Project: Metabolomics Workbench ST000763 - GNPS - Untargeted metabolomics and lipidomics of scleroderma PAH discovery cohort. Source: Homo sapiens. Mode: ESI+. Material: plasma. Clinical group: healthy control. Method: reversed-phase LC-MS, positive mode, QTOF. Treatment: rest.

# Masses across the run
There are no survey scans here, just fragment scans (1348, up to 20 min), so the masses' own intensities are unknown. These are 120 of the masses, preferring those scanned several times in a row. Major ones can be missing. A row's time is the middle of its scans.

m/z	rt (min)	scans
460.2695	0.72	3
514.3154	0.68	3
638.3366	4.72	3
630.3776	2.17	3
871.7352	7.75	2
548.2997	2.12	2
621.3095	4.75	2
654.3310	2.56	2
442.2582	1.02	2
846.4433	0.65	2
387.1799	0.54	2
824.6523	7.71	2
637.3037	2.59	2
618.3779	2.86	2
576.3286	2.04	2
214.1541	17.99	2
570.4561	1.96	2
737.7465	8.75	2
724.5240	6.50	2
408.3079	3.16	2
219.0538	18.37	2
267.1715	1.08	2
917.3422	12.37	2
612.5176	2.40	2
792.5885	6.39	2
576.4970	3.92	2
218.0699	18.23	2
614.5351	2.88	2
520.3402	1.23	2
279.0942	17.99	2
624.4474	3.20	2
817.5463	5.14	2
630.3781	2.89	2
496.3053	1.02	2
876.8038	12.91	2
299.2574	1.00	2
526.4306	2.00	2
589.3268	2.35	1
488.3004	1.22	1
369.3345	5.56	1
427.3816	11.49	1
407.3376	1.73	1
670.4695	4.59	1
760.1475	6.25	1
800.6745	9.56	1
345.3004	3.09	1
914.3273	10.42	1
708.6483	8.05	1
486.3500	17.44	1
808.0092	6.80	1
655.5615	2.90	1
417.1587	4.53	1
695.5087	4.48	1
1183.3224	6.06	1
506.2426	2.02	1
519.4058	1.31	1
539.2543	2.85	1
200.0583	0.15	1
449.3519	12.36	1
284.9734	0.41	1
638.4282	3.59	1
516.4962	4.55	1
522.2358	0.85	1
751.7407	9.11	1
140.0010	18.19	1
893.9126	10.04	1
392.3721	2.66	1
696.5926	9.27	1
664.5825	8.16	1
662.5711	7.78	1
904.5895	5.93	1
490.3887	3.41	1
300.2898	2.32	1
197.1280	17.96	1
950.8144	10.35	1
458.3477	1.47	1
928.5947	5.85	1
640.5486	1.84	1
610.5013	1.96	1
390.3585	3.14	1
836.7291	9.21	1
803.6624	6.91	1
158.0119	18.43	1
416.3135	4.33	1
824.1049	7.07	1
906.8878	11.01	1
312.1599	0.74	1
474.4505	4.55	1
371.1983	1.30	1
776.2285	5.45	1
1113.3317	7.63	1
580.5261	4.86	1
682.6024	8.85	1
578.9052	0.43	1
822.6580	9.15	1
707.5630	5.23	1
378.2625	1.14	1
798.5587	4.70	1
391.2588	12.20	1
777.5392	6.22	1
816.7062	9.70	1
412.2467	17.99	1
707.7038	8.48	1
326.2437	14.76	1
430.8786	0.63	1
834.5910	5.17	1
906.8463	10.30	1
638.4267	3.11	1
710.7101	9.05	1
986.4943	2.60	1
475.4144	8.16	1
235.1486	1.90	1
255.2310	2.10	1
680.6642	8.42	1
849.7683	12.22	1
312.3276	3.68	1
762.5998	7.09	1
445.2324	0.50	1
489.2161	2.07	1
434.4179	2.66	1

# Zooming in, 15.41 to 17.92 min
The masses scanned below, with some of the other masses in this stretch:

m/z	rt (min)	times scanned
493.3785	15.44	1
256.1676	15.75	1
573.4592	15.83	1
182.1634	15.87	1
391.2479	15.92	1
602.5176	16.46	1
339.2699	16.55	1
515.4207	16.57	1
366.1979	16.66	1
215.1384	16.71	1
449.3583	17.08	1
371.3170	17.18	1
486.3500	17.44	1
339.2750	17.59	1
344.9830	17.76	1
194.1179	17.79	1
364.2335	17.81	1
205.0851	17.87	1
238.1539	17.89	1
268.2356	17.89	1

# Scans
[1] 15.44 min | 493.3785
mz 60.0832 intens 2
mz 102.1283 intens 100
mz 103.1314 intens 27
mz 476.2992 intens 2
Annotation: Best ion formula, uncertain: C32H49N2O2+. (p = 0.84).
Peak formulas, by exact mass:
  m/z 102.1283 C6H16N+
Possible structures for C32H48N2O2 [M+H]+ (probability):
  C=CCc1cc(CN(CCC)CCC)c(O)c(-c2cc(CC=C)c(O)c(CN(CCC)CCC)c2)c1: 40%
  C=CCc1cc(CN(C(C)C)C(C)C)c(O)c(-c2cc(CC=C)c(O)c(CN(C(C)C)C(C)C)c2)c1: 33%
  not listed: 27%

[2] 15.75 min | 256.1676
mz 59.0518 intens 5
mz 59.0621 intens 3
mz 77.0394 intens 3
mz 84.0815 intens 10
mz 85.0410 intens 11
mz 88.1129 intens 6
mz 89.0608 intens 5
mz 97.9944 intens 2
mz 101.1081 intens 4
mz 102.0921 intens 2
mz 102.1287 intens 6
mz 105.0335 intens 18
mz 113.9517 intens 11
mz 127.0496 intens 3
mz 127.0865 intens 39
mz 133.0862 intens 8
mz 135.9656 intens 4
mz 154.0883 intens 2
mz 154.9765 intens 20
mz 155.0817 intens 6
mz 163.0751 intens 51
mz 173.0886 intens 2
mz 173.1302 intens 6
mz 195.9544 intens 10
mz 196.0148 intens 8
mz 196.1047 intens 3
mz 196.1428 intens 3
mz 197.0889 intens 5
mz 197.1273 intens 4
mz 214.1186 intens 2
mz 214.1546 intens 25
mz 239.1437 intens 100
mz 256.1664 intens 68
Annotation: By mass alone: 102.1287 C6H16N+, 89.0608 C4H9O2+, 88.1129 C5H14N+, 84.0815 C5H10N+. Formula: undetermined. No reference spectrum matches.

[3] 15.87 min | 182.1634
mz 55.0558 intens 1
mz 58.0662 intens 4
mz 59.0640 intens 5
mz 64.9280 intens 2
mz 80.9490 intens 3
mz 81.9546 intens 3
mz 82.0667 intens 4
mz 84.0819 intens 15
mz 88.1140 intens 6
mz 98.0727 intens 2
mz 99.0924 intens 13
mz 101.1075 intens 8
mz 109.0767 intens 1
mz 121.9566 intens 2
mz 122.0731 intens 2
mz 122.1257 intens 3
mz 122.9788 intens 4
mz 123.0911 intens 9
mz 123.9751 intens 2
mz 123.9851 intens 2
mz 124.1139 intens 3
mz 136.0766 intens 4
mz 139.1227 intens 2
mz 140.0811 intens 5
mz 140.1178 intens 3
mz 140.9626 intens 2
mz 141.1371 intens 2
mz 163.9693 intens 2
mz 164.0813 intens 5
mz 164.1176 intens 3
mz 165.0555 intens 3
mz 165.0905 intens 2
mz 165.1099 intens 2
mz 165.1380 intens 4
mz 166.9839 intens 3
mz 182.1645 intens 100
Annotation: C10H20N3+; most likely C10H19N3 as [M+H]+. No structure assigned.

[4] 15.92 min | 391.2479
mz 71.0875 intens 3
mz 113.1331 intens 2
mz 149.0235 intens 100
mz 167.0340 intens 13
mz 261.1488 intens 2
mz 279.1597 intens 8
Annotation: Ranked ion formulas (unconfirmed): C23H35O5+, score 0.73. If right, neutral C23H34O5, [M+H]+. Under C23H35O5+: fragments: 279.1597 C16H23O4+, 167.0340 C8H7O4+, 149.0235 C8H5O3+. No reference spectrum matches.

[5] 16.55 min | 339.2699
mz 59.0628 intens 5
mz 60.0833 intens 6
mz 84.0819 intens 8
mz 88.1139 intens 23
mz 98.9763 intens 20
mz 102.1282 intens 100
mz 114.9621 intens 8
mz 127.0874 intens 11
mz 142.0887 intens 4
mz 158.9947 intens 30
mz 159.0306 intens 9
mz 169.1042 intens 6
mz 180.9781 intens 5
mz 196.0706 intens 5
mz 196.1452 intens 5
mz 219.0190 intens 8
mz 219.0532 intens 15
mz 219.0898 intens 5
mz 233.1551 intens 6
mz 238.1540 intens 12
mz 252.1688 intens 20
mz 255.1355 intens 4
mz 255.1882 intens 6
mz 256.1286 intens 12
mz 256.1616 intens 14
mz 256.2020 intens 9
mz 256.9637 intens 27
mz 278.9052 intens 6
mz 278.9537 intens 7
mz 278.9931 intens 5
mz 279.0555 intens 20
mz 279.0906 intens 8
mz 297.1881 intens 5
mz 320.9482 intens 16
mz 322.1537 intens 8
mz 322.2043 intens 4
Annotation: By mass alone: 127.0874 C6H11N2O+, 102.1282 C6H16N+, 84.0819 C5H10N+. Formula: undetermined. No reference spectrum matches.

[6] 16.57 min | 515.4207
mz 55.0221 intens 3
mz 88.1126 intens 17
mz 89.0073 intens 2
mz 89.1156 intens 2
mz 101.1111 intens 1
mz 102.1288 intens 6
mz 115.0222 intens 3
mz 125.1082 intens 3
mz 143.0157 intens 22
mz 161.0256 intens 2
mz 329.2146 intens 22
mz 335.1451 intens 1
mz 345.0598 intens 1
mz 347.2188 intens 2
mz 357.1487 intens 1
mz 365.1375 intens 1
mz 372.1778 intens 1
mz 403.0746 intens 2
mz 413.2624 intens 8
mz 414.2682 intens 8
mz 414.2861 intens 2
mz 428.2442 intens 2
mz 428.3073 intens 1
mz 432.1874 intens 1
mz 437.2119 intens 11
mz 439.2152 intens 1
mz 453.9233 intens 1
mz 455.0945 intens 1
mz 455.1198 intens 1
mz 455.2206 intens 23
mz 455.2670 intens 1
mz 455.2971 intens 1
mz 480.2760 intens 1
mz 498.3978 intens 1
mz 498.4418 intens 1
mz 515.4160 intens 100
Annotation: By mass alone: 125.1082 C7H13N2+, 102.1288 C6H16N+, 88.1126 C5H14N+. Formula: undetermined. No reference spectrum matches.

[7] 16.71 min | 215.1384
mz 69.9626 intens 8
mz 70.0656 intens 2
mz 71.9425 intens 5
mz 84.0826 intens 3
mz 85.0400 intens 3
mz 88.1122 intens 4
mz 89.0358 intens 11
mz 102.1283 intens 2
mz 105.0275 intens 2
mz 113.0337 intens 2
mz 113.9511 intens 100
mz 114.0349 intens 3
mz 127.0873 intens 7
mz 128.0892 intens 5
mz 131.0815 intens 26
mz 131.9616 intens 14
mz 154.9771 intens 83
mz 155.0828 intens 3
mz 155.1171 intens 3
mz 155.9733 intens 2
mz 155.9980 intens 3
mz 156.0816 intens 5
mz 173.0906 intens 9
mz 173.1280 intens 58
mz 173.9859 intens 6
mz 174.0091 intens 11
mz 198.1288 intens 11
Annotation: Precursor loses C2H2O to 173.1280. By mass alone: 131.0815 C5H11N2O2+, 127.0873 C6H11N2O+. Formula: undetermined. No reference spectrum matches.

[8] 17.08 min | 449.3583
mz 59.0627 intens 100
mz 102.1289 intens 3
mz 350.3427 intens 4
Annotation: Best ion formula, uncertain: C26H50NaO4+. Another ion of the same compound would help confirm this.

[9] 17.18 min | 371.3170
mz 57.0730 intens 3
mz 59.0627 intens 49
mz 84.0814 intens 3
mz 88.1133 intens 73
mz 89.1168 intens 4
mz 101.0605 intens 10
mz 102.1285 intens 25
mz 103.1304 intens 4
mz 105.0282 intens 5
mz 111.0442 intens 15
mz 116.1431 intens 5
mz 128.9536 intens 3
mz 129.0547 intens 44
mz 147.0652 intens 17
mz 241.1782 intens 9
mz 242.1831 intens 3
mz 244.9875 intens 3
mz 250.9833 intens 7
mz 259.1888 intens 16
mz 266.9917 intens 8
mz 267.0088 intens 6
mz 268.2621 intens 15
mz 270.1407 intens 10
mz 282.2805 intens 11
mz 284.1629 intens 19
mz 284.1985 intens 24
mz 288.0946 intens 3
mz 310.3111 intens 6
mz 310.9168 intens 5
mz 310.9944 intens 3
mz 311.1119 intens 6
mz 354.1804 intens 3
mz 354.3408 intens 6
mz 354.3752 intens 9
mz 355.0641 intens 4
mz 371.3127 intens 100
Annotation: Best ion formula, uncertain: C22H43O4+.

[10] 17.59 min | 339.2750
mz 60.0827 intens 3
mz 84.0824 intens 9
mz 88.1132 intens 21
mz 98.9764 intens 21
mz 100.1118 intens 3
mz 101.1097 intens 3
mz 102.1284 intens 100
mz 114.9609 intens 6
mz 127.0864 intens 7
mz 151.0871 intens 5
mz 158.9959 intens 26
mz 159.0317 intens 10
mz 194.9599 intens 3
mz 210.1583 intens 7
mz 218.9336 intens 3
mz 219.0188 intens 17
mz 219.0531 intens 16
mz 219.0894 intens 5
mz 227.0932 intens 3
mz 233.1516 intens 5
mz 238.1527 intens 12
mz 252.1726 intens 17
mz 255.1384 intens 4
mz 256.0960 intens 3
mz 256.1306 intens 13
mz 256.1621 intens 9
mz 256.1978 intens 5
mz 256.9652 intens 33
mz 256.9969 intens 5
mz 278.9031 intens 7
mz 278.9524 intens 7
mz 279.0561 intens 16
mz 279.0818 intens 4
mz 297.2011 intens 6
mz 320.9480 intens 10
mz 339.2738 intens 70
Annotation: By mass alone: 102.1284 C6H16N+, 88.1132 C5H14N+. Formula: undetermined. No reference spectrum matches.

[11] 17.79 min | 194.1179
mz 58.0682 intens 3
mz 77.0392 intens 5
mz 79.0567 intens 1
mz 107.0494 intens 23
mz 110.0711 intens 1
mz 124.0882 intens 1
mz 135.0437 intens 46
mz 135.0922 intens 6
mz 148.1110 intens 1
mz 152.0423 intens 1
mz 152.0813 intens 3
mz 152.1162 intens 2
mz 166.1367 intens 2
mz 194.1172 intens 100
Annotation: Ion formula C11H16NO2+; adduct and structure open. A better scan would help confirm this. (p = 0.98).
Peak formulas, by exact mass:
  m/z 77.0392 C6H5+
  m/z 107.0494 C7H7O+ (C4H9NO lost)
  m/z 135.0437 C8H7O2+ (C3H9N lost)
  m/z 194.1172 C11H16NO2+ (precursor)

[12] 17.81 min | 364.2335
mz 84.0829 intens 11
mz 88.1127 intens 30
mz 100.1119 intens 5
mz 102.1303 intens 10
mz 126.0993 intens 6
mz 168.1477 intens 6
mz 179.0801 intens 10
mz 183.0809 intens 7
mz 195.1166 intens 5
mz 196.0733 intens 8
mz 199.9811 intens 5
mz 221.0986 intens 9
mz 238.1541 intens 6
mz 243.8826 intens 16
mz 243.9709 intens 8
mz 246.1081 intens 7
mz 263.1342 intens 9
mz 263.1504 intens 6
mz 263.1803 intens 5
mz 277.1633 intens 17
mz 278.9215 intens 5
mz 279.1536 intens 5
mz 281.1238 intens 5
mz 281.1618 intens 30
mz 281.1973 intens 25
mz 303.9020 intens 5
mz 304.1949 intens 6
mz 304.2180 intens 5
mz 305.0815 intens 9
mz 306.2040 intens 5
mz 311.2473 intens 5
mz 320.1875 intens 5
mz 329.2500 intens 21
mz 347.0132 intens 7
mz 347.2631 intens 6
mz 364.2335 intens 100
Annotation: By mass alone: 100.1119 C6H14N+, 88.1127 C5H14N+. Ranked ion formulas (unconfirmed): C17H34NO7+, score 0.32. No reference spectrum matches.

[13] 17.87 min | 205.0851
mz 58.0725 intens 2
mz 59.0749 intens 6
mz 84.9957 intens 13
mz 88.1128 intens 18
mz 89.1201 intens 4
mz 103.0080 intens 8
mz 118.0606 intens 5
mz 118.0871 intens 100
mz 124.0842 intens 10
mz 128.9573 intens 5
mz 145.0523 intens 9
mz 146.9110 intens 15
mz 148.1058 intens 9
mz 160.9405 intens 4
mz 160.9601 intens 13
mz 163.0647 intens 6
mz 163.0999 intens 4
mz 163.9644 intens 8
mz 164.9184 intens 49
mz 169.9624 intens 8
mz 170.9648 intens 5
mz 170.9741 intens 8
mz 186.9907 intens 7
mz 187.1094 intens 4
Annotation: By mass alone: 88.1128 C5H14N+. Formula: undetermined. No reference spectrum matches.

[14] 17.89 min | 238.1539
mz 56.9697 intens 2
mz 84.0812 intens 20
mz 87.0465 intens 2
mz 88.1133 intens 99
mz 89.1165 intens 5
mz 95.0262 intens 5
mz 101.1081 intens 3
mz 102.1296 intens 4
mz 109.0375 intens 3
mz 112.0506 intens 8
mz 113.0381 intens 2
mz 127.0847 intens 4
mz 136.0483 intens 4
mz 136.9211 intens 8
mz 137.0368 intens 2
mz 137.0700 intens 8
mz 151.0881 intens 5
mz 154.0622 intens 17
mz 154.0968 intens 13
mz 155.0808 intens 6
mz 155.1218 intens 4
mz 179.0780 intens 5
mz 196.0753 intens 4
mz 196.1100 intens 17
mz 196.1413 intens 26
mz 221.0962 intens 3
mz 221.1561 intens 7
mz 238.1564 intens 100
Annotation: Best ion formula, uncertain: C12H20N3O2+. Another ion of the same compound would help confirm this.

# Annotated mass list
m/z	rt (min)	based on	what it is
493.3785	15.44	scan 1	tentatively C32H49N2O2+
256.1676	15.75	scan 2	unassigned
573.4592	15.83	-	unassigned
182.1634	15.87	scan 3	probably C10H19N3 [M+H]+
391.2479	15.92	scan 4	unassigned
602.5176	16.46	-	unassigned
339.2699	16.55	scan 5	unassigned
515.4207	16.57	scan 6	unassigned
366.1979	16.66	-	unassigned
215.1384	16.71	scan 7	unassigned
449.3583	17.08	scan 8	tentatively C26H50NaO4+
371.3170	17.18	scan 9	tentatively C22H43O4+
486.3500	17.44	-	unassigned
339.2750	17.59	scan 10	unassigned
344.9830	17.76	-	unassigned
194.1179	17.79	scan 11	probably C11H16NO2+
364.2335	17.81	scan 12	unassigned
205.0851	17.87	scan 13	unassigned
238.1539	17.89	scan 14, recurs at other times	tentatively C12H20N3O2+ (perhaps background, or a peak's tail)
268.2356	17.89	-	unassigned